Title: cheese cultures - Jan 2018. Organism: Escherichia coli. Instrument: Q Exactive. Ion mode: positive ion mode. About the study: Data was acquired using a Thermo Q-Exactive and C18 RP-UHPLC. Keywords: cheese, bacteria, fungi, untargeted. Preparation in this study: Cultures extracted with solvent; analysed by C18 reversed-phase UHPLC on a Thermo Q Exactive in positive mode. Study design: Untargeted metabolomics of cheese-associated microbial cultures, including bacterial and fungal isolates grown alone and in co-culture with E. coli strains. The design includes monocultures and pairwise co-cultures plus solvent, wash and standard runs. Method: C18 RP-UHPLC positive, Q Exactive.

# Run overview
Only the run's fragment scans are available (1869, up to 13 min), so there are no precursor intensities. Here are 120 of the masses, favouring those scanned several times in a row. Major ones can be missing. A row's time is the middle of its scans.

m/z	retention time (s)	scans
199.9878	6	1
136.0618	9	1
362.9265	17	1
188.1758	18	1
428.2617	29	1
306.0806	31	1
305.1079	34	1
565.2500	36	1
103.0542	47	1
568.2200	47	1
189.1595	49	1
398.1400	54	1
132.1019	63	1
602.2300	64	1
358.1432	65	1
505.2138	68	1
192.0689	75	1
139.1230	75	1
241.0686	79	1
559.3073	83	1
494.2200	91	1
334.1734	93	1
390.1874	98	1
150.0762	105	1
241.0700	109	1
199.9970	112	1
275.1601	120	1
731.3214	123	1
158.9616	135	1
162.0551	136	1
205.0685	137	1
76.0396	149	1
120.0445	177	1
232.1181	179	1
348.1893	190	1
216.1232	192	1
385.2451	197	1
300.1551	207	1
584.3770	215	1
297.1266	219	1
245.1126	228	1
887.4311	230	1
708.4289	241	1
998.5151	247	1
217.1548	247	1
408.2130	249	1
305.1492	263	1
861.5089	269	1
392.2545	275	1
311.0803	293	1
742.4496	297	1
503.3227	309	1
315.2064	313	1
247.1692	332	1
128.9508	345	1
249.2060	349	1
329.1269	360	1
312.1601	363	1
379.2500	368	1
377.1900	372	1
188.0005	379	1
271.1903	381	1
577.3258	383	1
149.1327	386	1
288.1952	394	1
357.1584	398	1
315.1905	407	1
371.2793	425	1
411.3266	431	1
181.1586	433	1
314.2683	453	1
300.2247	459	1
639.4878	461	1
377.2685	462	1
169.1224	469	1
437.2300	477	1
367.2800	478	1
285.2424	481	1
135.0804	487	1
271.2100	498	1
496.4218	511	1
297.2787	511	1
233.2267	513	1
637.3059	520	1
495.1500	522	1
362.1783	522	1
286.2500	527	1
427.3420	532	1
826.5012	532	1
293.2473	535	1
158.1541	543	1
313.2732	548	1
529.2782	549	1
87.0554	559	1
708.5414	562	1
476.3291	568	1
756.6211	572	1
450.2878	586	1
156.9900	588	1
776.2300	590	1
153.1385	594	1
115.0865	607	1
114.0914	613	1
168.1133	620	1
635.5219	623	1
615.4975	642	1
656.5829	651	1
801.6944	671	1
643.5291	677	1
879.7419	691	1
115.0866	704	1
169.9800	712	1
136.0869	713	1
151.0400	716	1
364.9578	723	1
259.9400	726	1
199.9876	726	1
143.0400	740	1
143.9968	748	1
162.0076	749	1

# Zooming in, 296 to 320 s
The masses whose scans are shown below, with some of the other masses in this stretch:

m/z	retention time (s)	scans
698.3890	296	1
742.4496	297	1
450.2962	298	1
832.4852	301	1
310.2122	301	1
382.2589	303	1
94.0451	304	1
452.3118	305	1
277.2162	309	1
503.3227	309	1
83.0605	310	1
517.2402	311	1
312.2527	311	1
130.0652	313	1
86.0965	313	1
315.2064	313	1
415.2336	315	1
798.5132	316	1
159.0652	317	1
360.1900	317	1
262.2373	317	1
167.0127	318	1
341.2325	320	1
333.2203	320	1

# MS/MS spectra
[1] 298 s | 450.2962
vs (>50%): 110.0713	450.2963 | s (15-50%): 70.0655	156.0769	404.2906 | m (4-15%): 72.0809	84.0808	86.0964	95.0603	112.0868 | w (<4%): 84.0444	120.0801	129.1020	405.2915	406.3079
Ion C24H40N3O5+, likely [M+H]+ of C24H39N3O5; structure open. (p = 0.73). Likely class: Carboxylic acids and derivatives.
Assigned peaks:
- 70.0655 C4H8N+
- 72.0809 C4H10N+
- 84.0444 C4H6NO+
- 84.0808 C5H10N+
- 86.0964 C5H12N+
- 95.0603 C5H7N2+
- 110.0713 C5H8N3+
- 112.0868 C5H10N3+
- 129.1020 C6H13N2O+
- 156.0769 C6H10N3O2+
- 404.2906 C23H38N3O3+ (CH2O2 lost)
- 450.2963 C24H40N3O5+ (precursor)

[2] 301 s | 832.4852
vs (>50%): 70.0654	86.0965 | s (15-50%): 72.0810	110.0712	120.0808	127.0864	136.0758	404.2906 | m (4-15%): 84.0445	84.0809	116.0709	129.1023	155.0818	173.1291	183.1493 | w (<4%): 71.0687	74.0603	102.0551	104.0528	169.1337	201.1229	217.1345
Fragments with one fitting formula: 155.0818 C7H11N2O2+, 136.0758 C8H10NO+, 129.1023 C6H13N2O+, 127.0864 C6H11N2O+, 120.0808 C8H10N+, 116.0709 C5H10NO2+, 110.0712 C5H8N3+, 86.0965 C5H12N+, 84.0809 C5H10N+, 84.0445 C4H6NO+, 72.0810 C4H10N+, 70.0654 C4H8N+. Commonly read as 136.0758 (tyrosine immonium), 120.0808 (phenylalanine immonium), 110.0712 (histidine immonium), though other structures fit.

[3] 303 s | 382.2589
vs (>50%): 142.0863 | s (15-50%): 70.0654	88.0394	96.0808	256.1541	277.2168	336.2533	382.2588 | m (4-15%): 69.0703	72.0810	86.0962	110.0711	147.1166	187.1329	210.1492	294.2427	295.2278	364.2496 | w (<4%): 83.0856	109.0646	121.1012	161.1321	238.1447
Ion C21H36NO5+, likely [M+H]+ of C21H35NO5; structure open. (p = 0.70). Likely class: Carboxylic acids and derivatives.
Assigned peaks:
- 69.0703 C5H9+
- 70.0654 C4H8N+
- 72.0810 C4H10N+
- 86.0962 C5H12N+
- 88.0394 C3H6NO2+
- 96.0808 C6H10N+
- 142.0863 C7H12NO2+
- 147.1166 C11H15+
- 187.1329 C10H19O3+ (C11H17NO2 lost)
- 210.1492 C12H20NO2+ (C9H16O3 lost)
- 256.1541 C13H22NO4+ (C8H14O lost)
- 277.2168 C18H29O2+ (C3H7NO3 lost)
- 294.2427 C18H32NO2+ (C3H4O3 lost)
- 295.2278 C18H31O3+ (C3H5NO2 lost)
- 336.2533 C20H34NO3+ (CH2O2 lost)
- 364.2496 C21H34NO4+ (H2O lost)
- 382.2588 C21H36NO5+ (precursor)

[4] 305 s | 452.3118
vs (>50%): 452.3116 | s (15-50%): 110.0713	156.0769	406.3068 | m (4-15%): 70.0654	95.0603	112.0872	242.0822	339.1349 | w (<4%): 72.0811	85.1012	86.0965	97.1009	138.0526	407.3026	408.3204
Ion C24H42N3O5+, likely [M+H]+ of C24H41N3O5; structure open. (p = 0.92). Likely class: Carboxylic acids and derivatives.
Candidates for C24H41N3O5 [M+H]+, with the chance of each:
- 0.12 O=C(O)CCCCCCCCCCCCCCCCC(=O)NC(Cc1cnc[nH]1)C(=O)O (in silico)
- 0.04 O=C(CCCCCCCC1OC1CCCCCCCCO)NC(Cc1cnc[nH]1)C(=O)O (in silico)
- 0.84 something else
Assigned peaks:
- 70.0654 C4H8N+
- 72.0811 C4H10N+
- 85.1012 C6H13+
- 86.0965 C5H12N+
- 95.0603 C5H7N2+
- 97.1009 C7H13+
- 110.0713 C5H8N3+
- 112.0872 C5H10N3+
- 156.0769 C6H10N3O2+
- 242.0822 C14H12NO3+
- 406.3068 C23H40N3O3+ (CH2O2 lost)
- 452.3116 C24H42N3O5+ (precursor)

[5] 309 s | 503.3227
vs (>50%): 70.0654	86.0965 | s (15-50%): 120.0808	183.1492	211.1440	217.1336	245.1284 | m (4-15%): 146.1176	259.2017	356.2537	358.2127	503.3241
Ion C27H43N4O5+, likely [M+H]+ of C27H42N4O5; structure open. (p = 0.98). Likely class: Polypeptides.
Assigned peaks:
- 70.0654 C4H8N+
- 86.0965 C5H12N+
- 120.0808 C8H10N+
- 146.1176 C7H16NO2+
- 183.1492 C10H19N2O+
- 211.1440 C11H19N2O2+
- 217.1336 C13H17N2O+
- 245.1284 C14H17N2O2+
- 259.2017 C13H27N2O3+
- 356.2537 C18H34N3O4+ (C9H9NO lost)
- 358.2127 C20H28N3O3+ (C7H15NO2 lost)
- 503.3241 C27H43N4O5+ (precursor)

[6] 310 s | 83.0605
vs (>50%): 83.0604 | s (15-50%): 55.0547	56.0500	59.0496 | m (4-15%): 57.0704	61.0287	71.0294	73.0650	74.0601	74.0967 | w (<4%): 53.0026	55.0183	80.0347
Ion formula probably C4H7N2+.

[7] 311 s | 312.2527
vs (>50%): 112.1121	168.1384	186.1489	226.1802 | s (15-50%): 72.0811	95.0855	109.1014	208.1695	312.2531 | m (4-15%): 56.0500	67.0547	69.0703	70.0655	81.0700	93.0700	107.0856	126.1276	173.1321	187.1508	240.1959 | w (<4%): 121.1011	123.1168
Composition C18H34NO3+; not identified further. (p = 0.98).
Assigned peaks:
- 56.0500 C3H6N+
- 67.0547 C5H7+
- 69.0703 C5H9+
- 70.0655 C4H8N+
- 72.0811 C4H10N+
- 81.0700 C6H9+
- 93.0700 C7H9+
- 95.0855 C7H11+
- 107.0856 C8H11+
- 109.1014 C8H13+
- 112.1121 C7H14N+
- 126.1276 C8H16N+ (C10H18O3 lost)
- 168.1384 C10H18NO+ (C8H16O2 lost)
- 186.1489 C10H20NO2+ (C8H14O lost)
- 208.1695 C13H22NO+ (C5H12O2 lost)
- 226.1802 C13H24NO2+ (C5H10O lost)
- 240.1959 C14H26NO2+ (C4H8O lost)
- 312.2531 C18H34NO3+ (precursor)

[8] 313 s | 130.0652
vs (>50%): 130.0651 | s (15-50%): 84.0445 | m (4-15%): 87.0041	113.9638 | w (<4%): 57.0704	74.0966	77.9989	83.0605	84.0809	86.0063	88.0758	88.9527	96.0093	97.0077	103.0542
Ion formula probably C9H8N+. The call may need more than this one scan.

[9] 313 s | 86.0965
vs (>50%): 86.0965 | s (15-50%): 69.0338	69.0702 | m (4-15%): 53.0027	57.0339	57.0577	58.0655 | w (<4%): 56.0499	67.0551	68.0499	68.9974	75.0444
Ion C5H12N+, likely [M+H]+ of C5H11N; structure open. (p = 0.79).
Candidates for C5H11N [M+H]+, with the chance of each:
- 0.15 pentan-2-imine, CCCC(C)=N
- 0.10 Piperidine, C1CCNCC1
- 0.75 something else
Assigned peaks:
- 56.0499 C3H6N+ (C2H6 lost)
- 58.0655 C3H8N+ (C2H4 lost)
- 69.0702 C5H9+ (NH3 lost)
- 86.0965 C5H12N+ (precursor)

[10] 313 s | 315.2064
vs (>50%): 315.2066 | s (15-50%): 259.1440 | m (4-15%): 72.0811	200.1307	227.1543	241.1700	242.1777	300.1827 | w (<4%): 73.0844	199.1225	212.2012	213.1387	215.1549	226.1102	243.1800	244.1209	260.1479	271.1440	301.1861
Composition C19H27N2O2+; not identified further. (p = 0.99).
Assigned peaks:
- 72.0811 C4H10N+
- 199.1225 C13H15N2+ (C6H12O2 lost)
- 200.1307 C13H16N2+•
- 213.1387 C14H17N2+ (C5H10O2 lost)
- 215.1549 C14H19N2+ (C5H8O2 lost)
- 227.1543 C15H19N2+ (C4H8O2 lost)
- 241.1700 C16H21N2+ (C3H6O2 lost)
- 242.1777 C16H22N2+•
- 259.1440 C15H19N2O2+ (C4H8 lost)
- 271.1440 C16H19N2O2+ (C3H8 lost)
- 300.1827 C18H24N2O2+•
- 315.2066 C19H27N2O2+ (precursor)

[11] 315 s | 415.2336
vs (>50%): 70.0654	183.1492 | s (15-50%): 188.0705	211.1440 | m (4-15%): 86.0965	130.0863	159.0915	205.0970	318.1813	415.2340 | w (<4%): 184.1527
Ion C22H31N4O4+, likely [M+H]+ of C22H30N4O4; structure open. (p = 1.00).
Candidates for C22H30N4O4 [M+H]+, with the chance of each:
- 0.23 CC(C)CC(NC(=O)C1CCCN1)C(=O)NC(Cc1c[nH]c2ccccc12)C(=O)O
- 0.10 CCC(C)C(NC(=O)C1CCCN1)C(=O)NC(Cc1c[nH]c2ccccc12)C(=O)O
- 0.67 something else
Assigned peaks:
- 70.0654 C4H8N+
- 86.0965 C5H12N+
- 130.0863 C6H12NO2+
- 159.0915 C10H11N2+
- 183.1492 C10H19N2O+
- 188.0705 C11H10NO2+
- 205.0970 C11H13N2O2+
- 211.1440 C11H19N2O2+
- 318.1813 C17H24N3O3+ (C5H7NO lost)
- 415.2340 C22H31N4O4+ (precursor)

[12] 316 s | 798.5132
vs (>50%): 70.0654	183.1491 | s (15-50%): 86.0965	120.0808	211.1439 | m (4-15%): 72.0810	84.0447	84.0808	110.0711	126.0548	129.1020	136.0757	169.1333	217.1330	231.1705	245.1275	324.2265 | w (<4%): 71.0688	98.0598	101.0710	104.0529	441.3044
Fragments with one fitting formula: 129.1020 C6H13N2O+, 120.0808 C8H10N+, 110.0711 C5H8N3+, 86.0965 C5H12N+, 84.0808 C5H10N+, 84.0447 C4H6NO+, 72.0810 C4H10N+, 70.0654 C4H8N+. Commonly read as 120.0808 (phenylalanine immonium), 86.0965 (leucine or isoleucine immonium), 70.0654 (proline immonium), though other structures fit.

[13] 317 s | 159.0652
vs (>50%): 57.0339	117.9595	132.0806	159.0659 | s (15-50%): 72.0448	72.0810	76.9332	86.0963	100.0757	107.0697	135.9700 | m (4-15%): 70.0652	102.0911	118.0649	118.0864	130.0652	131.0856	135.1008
Fragments with one fitting formula: 57.0339 C3H5O+.

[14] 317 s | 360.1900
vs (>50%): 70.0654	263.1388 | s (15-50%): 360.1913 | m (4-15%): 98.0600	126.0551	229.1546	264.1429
Tentatively Pro-Pro-Phe, O=C(O)C(Cc1ccccc1)NC(=O)C1CCCN1C(=O)C1CCCN1 or a related isomer (C19H25N3O4, [M+H]+). (p = 0.56). Likely class: Polypeptides.
Assigned peaks:
- 70.0654 C4H8N+
- 98.0600 C5H8NO+
- 126.0551 C6H8NO2+
- 229.1546 C11H21N2O3+ (C8H5NO lost)
- 263.1388 C14H19N2O3+ (C5H7NO lost)
- 360.1913 C19H26N3O4+ (precursor)

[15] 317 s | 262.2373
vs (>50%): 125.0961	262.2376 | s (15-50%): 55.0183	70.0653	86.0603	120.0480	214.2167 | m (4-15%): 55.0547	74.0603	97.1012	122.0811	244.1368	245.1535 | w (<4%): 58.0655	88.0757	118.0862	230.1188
Composition C14H32NO3+; not identified further. (p = 0.93). Likely class: Organonitrogen compounds. A better scan would help confirm this.
Candidates for C14H32NO3 [M]+, with the chance of each:
- 0.12 CCCCCCCCCC[N+](O)(CCO)CCO (in silico)
- 0.88 something else
Assigned peaks:
- 55.0183 C3H3O+
- 55.0547 C4H7+
- 70.0653 C4H8N+
- 74.0603 C3H8NO+ (C11H24O2 lost)
- 86.0603 C4H8NO+
- 97.1012 C7H13+
- 118.0862 C5H12NO2+ (C9H20O lost)
- 122.0811 C4H12NO3+ (C10H20 lost)
- 125.0961 C8H13O+
- 214.2167 C13H28NO+ (CH4O2 lost)
- 262.2376 C14H32NO3+ (precursor)

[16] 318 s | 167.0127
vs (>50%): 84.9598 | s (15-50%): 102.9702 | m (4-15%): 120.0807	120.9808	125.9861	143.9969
Probably not a sample metabolite as such: calcium adduct ion, CaC5H7N2O2+. (p = 0.86)

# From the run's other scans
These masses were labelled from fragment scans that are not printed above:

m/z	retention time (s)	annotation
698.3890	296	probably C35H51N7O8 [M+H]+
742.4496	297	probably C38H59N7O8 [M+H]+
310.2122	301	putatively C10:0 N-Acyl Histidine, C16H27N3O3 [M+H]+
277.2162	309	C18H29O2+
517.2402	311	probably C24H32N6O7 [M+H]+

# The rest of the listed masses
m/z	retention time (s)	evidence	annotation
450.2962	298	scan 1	probably C24H39N3O5 [M+H]+
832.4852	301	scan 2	unassigned
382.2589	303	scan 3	probably C21H35NO5 [M+H]+
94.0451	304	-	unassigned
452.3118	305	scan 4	probably C24H41N3O5 [M+H]+
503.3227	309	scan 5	probably C27H42N4O5 [M+H]+
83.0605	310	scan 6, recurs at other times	tentatively C4H7N2+ (perhaps background, or a peak's tail)
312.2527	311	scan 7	C18H34NO3+
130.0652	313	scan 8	tentatively C9H8N+
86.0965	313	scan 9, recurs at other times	probably C5H11N [M+H]+ (perhaps background, or a peak's tail)
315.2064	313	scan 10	C19H27N2O2+
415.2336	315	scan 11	probably C22H30N4O4 [M+H]+
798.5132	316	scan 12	unassigned
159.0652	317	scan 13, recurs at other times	unassigned (perhaps background, or a peak's tail)
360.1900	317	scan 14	tentatively Pro-Pro-Phe or an isomer, C19H25N3O4 [M+H]+
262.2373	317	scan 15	probably C14H32NO3+
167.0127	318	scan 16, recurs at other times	probably a calcium adduct ion (perhaps background, or a peak's tail)
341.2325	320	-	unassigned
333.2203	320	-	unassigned